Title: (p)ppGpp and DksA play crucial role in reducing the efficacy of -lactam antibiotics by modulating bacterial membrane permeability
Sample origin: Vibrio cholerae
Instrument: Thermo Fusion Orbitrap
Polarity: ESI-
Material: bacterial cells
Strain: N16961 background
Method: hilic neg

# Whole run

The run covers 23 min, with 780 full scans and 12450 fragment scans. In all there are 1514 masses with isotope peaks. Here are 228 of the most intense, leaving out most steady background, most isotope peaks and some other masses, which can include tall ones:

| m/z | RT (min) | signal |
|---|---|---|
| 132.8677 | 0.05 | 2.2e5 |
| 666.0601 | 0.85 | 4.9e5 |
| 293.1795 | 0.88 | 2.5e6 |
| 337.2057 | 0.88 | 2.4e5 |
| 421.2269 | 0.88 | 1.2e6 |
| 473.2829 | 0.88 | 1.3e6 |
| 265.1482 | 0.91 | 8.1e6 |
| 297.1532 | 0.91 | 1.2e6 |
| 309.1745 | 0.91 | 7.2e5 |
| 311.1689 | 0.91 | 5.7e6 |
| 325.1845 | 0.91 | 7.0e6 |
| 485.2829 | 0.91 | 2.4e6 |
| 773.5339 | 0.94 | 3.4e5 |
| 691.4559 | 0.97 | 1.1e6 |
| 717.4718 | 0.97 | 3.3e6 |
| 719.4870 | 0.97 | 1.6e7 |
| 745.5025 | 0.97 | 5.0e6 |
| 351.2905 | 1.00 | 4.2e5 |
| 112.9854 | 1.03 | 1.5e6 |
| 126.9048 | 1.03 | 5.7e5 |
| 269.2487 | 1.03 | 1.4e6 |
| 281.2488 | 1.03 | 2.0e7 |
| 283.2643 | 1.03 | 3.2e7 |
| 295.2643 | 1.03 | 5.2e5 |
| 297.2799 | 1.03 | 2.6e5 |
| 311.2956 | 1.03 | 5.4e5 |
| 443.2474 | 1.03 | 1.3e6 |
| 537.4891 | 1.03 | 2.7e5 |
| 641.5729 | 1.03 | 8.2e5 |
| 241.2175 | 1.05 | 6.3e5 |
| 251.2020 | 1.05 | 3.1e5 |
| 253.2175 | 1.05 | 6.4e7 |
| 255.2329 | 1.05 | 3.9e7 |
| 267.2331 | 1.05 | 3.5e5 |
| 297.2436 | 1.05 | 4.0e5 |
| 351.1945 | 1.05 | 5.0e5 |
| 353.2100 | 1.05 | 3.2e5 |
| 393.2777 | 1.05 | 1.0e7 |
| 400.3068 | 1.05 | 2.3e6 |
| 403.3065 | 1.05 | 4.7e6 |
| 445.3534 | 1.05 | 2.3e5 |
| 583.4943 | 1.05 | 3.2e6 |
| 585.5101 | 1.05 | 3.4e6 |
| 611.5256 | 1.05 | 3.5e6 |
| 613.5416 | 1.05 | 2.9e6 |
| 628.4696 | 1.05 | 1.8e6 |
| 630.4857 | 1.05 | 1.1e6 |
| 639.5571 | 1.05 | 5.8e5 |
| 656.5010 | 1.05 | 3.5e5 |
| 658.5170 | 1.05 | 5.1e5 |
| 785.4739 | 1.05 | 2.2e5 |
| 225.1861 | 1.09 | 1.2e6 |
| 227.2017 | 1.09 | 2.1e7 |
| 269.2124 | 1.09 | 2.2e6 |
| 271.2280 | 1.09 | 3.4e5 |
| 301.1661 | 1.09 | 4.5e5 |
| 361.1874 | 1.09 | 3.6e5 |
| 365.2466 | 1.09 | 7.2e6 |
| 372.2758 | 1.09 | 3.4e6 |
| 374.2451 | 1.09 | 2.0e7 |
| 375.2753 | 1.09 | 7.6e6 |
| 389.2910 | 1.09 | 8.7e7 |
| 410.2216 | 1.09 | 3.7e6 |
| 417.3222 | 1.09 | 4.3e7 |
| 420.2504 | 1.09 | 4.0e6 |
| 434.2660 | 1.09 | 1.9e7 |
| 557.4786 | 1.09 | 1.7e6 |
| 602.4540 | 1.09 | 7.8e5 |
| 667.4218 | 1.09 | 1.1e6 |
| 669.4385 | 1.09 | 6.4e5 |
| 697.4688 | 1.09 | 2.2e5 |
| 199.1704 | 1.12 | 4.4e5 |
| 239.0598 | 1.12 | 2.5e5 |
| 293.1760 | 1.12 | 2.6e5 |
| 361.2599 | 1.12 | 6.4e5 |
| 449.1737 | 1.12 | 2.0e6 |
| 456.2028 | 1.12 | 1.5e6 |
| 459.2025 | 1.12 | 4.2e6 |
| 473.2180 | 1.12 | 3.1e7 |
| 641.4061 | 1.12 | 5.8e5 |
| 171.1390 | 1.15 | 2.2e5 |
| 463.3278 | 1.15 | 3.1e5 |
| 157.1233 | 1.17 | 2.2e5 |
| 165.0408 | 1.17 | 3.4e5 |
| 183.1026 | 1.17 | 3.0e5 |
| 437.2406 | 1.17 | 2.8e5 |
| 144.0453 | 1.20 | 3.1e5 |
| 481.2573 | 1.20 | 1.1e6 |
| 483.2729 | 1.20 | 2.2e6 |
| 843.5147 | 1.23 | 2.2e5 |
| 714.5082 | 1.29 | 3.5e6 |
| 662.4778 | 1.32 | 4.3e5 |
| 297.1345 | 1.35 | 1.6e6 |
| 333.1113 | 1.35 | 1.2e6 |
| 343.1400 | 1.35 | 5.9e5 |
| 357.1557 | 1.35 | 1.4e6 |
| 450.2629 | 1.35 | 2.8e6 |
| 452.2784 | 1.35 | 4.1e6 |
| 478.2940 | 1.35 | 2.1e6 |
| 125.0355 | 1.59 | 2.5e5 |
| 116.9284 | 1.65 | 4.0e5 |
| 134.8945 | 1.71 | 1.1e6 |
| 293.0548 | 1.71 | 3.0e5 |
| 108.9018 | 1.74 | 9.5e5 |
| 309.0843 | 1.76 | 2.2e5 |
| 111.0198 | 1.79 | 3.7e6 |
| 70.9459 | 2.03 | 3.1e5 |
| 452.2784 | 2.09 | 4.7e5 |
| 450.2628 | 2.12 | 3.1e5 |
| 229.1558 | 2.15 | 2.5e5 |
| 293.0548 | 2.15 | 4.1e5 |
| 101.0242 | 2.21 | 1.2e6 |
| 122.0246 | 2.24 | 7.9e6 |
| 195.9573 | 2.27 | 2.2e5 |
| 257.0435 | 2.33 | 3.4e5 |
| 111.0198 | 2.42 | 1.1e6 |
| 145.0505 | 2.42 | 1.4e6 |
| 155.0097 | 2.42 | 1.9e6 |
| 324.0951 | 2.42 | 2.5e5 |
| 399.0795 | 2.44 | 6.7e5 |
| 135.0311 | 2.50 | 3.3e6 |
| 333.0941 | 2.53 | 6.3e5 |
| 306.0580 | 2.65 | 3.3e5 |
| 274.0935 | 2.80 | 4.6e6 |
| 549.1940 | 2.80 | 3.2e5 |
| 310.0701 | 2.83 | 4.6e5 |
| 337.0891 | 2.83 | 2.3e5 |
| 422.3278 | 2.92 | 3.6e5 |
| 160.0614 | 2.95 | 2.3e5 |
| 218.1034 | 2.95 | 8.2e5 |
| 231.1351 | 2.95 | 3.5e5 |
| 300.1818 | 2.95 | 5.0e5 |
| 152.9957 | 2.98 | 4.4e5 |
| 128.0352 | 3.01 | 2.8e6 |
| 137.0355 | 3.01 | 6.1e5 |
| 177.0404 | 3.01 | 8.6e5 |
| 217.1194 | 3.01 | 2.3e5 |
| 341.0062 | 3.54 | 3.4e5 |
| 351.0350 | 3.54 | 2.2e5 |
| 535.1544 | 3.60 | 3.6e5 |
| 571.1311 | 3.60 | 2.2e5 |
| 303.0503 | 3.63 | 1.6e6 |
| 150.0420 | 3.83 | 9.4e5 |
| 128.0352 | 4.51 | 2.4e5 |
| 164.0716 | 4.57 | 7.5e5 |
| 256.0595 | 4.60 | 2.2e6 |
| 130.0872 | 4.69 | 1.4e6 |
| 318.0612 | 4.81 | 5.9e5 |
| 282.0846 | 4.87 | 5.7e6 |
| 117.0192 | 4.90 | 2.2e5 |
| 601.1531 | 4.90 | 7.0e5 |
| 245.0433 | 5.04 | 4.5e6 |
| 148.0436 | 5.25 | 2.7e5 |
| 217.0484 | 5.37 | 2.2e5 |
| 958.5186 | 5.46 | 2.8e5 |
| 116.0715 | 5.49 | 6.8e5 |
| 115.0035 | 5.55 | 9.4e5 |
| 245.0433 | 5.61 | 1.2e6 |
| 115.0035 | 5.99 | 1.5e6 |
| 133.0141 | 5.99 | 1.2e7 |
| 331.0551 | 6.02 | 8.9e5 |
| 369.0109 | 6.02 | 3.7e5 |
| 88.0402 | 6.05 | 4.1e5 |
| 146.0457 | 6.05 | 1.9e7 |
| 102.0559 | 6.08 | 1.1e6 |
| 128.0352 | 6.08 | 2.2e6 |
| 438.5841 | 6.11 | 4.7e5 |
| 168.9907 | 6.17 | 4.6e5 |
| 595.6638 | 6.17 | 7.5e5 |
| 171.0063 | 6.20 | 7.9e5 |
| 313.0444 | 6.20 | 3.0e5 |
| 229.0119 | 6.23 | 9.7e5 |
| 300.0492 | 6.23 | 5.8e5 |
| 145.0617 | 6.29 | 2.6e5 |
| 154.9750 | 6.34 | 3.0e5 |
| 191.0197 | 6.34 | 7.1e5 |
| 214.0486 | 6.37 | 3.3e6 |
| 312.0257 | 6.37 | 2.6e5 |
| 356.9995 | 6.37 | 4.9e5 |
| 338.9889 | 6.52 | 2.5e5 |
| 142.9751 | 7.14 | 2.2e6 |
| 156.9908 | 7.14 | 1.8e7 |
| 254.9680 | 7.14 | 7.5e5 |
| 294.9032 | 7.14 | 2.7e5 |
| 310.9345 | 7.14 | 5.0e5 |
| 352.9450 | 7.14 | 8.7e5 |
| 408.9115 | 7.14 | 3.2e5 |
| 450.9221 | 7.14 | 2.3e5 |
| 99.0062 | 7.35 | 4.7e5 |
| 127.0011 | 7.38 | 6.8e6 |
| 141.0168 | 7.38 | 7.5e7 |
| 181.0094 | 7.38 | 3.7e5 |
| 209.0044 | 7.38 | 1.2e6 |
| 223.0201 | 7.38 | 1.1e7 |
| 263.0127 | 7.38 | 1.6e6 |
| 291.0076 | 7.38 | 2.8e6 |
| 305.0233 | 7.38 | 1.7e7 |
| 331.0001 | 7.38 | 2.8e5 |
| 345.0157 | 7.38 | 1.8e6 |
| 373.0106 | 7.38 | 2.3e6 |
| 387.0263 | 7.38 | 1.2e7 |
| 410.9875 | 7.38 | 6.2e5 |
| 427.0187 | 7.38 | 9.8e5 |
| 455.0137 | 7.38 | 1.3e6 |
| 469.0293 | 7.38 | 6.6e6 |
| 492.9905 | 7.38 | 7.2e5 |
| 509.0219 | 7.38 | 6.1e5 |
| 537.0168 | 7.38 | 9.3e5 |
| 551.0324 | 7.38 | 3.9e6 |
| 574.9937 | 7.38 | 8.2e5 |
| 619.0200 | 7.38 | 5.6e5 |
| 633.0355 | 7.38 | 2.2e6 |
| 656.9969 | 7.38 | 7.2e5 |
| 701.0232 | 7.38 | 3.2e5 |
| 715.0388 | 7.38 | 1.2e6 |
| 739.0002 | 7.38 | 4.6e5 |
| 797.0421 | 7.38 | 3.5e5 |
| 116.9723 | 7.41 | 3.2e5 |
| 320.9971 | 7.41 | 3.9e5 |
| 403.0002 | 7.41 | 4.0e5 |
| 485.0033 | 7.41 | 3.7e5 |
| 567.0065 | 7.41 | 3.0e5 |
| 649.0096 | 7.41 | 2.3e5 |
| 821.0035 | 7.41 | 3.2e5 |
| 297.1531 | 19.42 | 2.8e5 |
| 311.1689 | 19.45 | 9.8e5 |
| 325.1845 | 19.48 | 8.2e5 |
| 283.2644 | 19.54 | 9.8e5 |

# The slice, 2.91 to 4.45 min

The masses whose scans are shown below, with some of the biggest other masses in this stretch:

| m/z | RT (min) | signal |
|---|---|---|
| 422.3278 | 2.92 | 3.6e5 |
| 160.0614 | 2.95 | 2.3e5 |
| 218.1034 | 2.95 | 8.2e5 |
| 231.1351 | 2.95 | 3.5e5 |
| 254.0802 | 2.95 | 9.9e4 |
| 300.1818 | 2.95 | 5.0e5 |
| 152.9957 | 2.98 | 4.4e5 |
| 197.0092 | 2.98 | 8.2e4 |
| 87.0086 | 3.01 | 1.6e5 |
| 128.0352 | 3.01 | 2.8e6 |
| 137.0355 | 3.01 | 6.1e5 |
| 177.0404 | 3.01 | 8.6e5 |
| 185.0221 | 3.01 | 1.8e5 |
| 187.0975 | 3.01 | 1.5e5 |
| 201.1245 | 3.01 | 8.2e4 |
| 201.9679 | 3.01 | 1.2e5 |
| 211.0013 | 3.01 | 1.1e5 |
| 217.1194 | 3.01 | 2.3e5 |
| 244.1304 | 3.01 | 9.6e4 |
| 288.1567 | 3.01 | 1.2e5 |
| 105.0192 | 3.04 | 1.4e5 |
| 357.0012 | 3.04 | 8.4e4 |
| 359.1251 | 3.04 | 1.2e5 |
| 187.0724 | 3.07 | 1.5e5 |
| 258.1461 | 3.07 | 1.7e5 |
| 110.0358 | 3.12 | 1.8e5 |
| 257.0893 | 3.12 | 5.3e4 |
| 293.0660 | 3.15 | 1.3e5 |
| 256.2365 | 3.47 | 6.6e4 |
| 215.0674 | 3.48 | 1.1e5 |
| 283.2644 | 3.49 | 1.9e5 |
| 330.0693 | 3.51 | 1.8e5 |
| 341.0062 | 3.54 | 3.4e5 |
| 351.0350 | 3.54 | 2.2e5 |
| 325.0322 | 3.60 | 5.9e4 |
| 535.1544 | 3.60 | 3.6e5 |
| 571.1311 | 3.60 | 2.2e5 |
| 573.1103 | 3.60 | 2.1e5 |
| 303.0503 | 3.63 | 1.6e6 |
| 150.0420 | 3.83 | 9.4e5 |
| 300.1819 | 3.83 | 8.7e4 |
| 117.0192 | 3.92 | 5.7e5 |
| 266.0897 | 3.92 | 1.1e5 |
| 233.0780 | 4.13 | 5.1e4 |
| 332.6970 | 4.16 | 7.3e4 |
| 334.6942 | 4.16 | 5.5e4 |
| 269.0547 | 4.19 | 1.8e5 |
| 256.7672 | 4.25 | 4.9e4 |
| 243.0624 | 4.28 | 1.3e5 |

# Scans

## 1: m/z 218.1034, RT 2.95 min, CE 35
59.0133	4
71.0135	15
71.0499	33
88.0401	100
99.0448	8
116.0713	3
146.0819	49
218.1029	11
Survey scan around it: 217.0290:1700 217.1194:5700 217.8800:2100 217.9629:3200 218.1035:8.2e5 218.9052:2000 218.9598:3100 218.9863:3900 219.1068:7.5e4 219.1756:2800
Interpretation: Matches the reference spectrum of pantothenic acid. Formula C9H17NO5, ion [M-H]-, structure C(CNC(=O)C(O)C(C)(C)CO)C(=O)O.
Peak assignments: m/z 218.1029 precursor; m/z 146.0819 C6H12NO3- (*NC(=O)C(O)C(C)(C)CO); m/z 116.0713 C5H10NO2-; m/z 99.0448 C5H7O2-; m/z 88.0401 C3H6NO2-; m/z 71.0499 C4H7O- (*C(C)(C)CO); m/z 71.0135 C3H3O2-; m/z 59.0133 C2H3O2- acetate or sugar cross-ring ion

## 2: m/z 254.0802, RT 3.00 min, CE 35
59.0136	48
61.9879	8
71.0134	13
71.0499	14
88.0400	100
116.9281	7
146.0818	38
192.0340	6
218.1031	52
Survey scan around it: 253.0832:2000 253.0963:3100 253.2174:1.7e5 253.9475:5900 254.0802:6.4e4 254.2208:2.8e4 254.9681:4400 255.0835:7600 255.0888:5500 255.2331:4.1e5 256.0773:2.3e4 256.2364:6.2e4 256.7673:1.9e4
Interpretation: Comes out with scan 1, and the two masses fit one molecule, C9H17NO5, as [M-H]- there and [M+Cl]- here. Tentatively pantothenic acid, CC(C)(CO)C(O)C(=O)NCCC(=O)O (C9H17NO5, [M+Cl]-). (p = 0.59).
Structure candidates for C9H17NO5 [M+Cl]-, most likely first: pantothenic acid, CC(C)(CO)C(O)C(=O)NCCC(=O)O: 0.59; CC(=O)OCC(C)(C)C(O)C(=O)NCO (in silico): 0.03; not listed: 0.38
Peak assignments: m/z 218.1031 C9H16NO5-; m/z 146.0818 C6H12NO3-; m/z 88.0400 C3H6NO2-; m/z 71.0499 C4H7O-; m/z 71.0134 C3H3O2-; m/z 59.0136 C2H3O2-

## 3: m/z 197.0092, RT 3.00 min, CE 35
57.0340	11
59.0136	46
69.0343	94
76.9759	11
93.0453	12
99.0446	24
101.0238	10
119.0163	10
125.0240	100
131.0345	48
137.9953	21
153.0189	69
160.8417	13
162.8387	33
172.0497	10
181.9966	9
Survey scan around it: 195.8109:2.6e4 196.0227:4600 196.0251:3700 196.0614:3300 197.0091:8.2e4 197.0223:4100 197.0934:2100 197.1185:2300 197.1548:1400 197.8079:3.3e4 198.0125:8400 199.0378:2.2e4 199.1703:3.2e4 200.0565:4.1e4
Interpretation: Likely formula C8H6O6 ([M-H]-, ion C8H5O6-).

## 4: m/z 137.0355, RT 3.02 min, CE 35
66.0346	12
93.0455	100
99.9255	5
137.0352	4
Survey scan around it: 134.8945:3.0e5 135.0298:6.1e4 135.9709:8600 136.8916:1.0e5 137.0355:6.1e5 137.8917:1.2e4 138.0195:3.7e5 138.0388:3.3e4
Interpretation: Likely formula C6H6N2O2 ([M-H]-, ion C6H5N2O2-). (p = 0.98).
Structure candidates for C6H6N2O2 [M-H]-, most likely first: Urocanic acid, O=C(O)C=Cc1cnc[nH]1: 0.26; 2-aminonicotinic acid, Nc1ncccc1C(=O)O: 0.13; 3-(2H-imidazol-4-yl)prop-2-enoic acid, O=C(O)C=CC1=NCN=C1: 0.07; not listed: 0.54
Peak assignments: m/z 137.0352 precursor; m/z 93.0455 C5H5N2-; m/z 66.0346 C4H4N-

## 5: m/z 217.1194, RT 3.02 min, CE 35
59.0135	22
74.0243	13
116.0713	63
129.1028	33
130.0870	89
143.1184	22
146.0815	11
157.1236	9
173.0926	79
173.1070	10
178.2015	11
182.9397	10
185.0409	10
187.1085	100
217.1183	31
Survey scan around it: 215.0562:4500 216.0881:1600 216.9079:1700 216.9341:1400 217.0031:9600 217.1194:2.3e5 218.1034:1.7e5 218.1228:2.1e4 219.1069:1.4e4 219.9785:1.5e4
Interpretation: Ion formula C9H17N2O4-; adduct and structure open. (p = 1.00). Likely class: Carboxylic acids and derivatives.
Peak assignments: m/z 217.1183 precursor; m/z 187.1085 C8H15N2O3-; m/z 173.0926 C7H13N2O3-; m/z 146.0815 C6H12NO3-; m/z 143.1184 C7H15N2O-; m/z 130.0870 C6H12NO2-; m/z 129.1028 C6H13N2O-; m/z 116.0713 C5H10NO2-; m/z 74.0243 C2H4NO2-; m/z 59.0135 C2H3O2-

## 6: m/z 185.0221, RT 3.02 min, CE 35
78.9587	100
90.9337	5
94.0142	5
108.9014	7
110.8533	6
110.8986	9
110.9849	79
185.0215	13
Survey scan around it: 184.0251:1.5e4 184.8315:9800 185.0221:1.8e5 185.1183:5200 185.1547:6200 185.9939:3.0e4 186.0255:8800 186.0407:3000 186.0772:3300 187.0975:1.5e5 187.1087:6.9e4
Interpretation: Ion formula C4H10O6P-; adduct and structure open. (p = 0.98).
Peak assignments: m/z 185.0215 precursor; m/z 110.9849 CH4O4P-; m/z 78.9587 O3P-

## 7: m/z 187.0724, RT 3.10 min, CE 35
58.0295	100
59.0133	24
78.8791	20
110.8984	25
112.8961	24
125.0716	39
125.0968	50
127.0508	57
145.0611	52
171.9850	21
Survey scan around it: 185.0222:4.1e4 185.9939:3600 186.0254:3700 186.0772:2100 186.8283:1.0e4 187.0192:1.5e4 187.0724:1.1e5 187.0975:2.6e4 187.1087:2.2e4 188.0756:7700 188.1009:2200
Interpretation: Ion formula C7H11N2O4-; adduct and structure open. (p = 1.00).
Peak assignments: m/z 145.0611 C5H9N2O3-; m/z 127.0508 C5H7N2O2-; m/z 125.0716 C6H9N2O-; m/z 59.0133 C2H3O2-; m/z 58.0295 C2H4NO-

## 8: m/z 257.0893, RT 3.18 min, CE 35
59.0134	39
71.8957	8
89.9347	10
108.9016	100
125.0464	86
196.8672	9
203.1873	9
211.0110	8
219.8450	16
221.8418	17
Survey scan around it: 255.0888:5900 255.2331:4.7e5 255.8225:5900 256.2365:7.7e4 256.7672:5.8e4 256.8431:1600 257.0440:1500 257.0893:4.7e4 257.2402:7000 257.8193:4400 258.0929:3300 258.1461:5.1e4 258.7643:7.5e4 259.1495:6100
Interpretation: Best ion formula, uncertain: C9H13N4O5-. The spectrum may be mixed.

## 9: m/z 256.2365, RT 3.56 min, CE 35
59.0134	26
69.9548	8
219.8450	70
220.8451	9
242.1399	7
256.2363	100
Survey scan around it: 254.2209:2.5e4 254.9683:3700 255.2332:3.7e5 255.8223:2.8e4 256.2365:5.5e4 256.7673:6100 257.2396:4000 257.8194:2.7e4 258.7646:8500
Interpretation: Ion formula C16H31O2-; adduct and structure open. The selected precursor is its M+1 isotope peak.

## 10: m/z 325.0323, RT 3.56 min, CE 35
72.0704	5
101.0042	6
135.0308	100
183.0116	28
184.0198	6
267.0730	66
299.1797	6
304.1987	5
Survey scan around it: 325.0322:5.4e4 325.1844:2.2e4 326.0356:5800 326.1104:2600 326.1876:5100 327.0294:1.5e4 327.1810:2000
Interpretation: Likely formula C10H13ClN4O5 ([M+Na-2H]-, ion C10H11ClN4NaO5-). This ion alone may not settle the call. (p = 0.80).
Peak assignments: m/z 267.0730 C10H11N4O5-; m/z 135.0308 C5H3N4O-

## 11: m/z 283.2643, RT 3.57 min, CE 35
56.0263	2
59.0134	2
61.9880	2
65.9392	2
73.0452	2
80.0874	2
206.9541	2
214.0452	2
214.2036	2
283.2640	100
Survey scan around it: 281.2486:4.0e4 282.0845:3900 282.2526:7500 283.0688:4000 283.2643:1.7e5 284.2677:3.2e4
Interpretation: Best ion formula, uncertain: C18H35O2-.

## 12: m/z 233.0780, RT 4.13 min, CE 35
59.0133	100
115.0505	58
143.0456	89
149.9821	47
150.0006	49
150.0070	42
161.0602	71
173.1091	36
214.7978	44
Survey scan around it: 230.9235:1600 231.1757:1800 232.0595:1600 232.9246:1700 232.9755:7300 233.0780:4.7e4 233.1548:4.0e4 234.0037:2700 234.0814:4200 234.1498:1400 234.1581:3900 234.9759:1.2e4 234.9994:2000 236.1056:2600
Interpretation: Best ion formula, uncertain: C8H13N2O6-. (p = 0.82) The spectrum may be mixed.
Peak assignments: m/z 143.0456 C5H7N2O3-; m/z 115.0505 C4H7N2O2-; m/z 59.0133 C2H3O2-

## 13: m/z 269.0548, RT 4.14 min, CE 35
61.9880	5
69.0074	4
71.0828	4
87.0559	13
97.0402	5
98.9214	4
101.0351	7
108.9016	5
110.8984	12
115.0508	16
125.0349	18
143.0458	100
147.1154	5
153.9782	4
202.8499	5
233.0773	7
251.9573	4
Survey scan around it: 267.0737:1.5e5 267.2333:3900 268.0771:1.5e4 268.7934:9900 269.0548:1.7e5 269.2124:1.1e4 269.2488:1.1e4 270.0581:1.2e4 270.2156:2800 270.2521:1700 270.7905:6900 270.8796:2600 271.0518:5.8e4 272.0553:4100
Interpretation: Likely formula C8H14N2O6 ([M+Cl]-, ion C8H14ClN2O6-). (p = 0.93).
Structure candidates for C8H14N2O6 [M+Cl]-, most likely first: O=CNCC(=O)NC1OC(CO)C(O)C1O: 0.25; O=CNCC(=O)NC1OCC(O)C(O)C1O (in silico): 0.10; NC(=O)CN(C=O)C1OC(CO)C(O)C1O: 0.06; not listed: 0.59
Peak assignments: m/z 233.0773 C8H13N2O6-; m/z 143.0458 C5H7N2O3-; m/z 125.0349 C5H5N2O2-; m/z 115.0508 C4H7N2O2-; m/z 101.0351 C3H5N2O2-; m/z 97.0402 C4H5N2O-; m/z 87.0559 C3H7N2O-

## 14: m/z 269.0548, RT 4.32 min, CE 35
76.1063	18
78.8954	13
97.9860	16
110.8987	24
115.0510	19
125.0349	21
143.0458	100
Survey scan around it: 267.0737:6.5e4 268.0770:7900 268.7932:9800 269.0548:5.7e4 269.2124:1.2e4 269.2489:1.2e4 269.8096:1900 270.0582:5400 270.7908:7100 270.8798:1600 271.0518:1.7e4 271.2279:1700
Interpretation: Likely formula C8H14N2O6 ([M+Cl]-, ion C8H14ClN2O6-). A better scan would help confirm this. (p = 0.89).
Structure candidates for C8H14N2O6 [M+Cl]-, most likely first: O=CNCC(=O)NC1OC(CO)C(O)C1O: 0.22; O=CNCC(=O)NC1OCC(O)C(O)C1O (in silico): 0.09; NC(=O)CN(C=O)C1OC(CO)C(O)C1O: 0.05; not listed: 0.64
Peak assignments: m/z 143.0458 C5H7N2O3-; m/z 125.0349 C5H5N2O2-; m/z 115.0510 C4H7N2O2-

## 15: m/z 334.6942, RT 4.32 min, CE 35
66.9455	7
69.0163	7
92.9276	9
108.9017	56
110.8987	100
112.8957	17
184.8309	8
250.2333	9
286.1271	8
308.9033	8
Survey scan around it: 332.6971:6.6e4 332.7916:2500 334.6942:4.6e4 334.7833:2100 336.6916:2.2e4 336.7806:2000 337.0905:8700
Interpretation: Likely inorganic or metal-containing ion. (p = 0.80)

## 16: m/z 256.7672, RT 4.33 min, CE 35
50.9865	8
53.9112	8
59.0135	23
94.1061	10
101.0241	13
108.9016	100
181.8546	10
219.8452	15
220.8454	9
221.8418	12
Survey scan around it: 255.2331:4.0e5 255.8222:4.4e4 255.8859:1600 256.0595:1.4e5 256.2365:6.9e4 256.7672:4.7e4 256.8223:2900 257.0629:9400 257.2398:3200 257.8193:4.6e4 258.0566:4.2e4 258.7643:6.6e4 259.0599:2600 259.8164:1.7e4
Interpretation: Likely inorganic or metal-containing ion. (p = 0.80) The spectrum may be mixed.

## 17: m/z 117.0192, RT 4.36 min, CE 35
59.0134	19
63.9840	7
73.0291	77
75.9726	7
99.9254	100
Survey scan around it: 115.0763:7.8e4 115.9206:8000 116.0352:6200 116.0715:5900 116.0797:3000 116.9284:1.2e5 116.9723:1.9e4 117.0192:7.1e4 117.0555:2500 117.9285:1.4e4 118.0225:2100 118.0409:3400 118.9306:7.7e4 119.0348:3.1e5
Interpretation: Ion formula C4H5O4-; adduct and structure open. A better scan would help confirm this. The spectrum may be mixed.

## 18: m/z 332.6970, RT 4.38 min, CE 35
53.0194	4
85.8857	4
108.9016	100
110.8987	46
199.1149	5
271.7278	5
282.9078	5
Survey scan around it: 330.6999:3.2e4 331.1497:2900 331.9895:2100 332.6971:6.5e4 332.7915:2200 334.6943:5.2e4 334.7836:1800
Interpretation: Likely inorganic or metal-containing ion. (p = 0.65)

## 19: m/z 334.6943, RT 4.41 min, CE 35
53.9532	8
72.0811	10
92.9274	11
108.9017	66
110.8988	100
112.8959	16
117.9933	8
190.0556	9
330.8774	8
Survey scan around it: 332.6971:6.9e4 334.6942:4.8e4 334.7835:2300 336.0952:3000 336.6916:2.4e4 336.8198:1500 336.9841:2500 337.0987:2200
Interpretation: Likely inorganic or metal-containing ion. (p = 0.80)

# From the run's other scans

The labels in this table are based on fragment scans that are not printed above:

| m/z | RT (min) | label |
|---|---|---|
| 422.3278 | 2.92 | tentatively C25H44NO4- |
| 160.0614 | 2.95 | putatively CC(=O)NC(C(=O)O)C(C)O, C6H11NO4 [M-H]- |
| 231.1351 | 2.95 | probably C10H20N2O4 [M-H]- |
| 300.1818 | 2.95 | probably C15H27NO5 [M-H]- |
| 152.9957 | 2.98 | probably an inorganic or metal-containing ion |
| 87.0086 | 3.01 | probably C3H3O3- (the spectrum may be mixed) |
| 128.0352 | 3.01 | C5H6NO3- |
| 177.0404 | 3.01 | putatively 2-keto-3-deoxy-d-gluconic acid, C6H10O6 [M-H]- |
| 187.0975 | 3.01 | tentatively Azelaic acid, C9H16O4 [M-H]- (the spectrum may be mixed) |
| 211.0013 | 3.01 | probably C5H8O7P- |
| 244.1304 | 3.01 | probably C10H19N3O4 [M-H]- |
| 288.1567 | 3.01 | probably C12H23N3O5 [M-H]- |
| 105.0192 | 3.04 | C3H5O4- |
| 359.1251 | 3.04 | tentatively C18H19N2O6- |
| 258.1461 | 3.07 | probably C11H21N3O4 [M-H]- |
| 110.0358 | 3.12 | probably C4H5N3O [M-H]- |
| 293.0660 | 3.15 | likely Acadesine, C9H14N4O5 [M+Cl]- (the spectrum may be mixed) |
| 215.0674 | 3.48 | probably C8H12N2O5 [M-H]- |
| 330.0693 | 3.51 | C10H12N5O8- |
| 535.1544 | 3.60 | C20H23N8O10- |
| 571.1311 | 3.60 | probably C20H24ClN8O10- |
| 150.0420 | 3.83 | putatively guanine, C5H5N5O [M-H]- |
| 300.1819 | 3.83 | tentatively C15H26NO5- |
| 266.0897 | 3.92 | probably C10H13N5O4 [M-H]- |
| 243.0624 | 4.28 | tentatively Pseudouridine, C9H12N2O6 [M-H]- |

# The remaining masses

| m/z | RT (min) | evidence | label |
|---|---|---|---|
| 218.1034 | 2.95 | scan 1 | putatively pantothenic acid, C9H17NO5 [M-H]- |
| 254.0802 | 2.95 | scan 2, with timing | probably [M+Cl]- of the molecule that gives 218.1034 (putatively pantothenic acid) |
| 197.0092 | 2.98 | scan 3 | probably C8H6O6 [M-H]- |
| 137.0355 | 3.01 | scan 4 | probably C6H6N2O2 [M-H]- |
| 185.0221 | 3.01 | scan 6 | C4H10O6P- |
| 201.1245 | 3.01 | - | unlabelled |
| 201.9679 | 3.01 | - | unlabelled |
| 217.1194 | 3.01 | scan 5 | C9H17N2O4- |
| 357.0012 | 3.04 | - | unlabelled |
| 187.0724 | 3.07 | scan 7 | C7H11N2O4- |
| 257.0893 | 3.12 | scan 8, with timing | probably [M-H]- of the molecule that gives 293.0660 (likely Acadesine) |
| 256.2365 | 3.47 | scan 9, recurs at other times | perhaps an isotope peak of C16H31O2- (perhaps background, or a peak's tail) |
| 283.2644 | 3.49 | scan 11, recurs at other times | tentatively C18H35O2- (perhaps background, or a peak's tail) |
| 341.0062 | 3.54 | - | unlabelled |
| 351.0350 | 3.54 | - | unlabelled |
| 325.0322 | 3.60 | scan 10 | probably C10H13ClN4O5 [M+Na-2H]- |
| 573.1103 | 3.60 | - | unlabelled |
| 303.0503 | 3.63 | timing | probably [M-H]- of the molecule that gives 325.0322 (C10H13ClN4O5) |
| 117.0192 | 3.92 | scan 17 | probably C4H5O4- (the spectrum may be mixed) |
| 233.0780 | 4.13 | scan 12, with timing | probably [M-H]- of the molecule that gives 269.0547 (C8H14N2O6) |
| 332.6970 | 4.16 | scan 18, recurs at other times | probably an inorganic or metal-containing ion (perhaps background, or a peak's tail) |
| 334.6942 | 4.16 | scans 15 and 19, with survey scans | probably an isotope peak of 332.6970 |
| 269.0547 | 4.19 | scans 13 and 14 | probably C8H14N2O6 [M+Cl]- |
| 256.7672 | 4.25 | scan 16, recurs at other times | probably an inorganic or metal-containing ion (perhaps background, or a peak's tail) |

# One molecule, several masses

- At 2.95 min, 2 masses probably come from one molecule, putatively pantothenic acid (C9H17NO5): 218.1034 [M-H]- and 254.0802 [M+Cl]-.
- At 3.15 min, 2 masses probably come from one molecule, likely Acadesine (C9H14N4O5): 293.0660 [M+Cl]- and 257.0893 [M-H]-.
- At 3.60 min, 2 masses probably come from one molecule, C10H13ClN4O5: 325.0322 [M+Na-2H]- and 303.0503 [M-H]-.
- At 4.19 min, 2 masses probably come from one molecule, C8H14N2O6: 269.0547 [M+Cl]- and 233.0780 [M-H]-.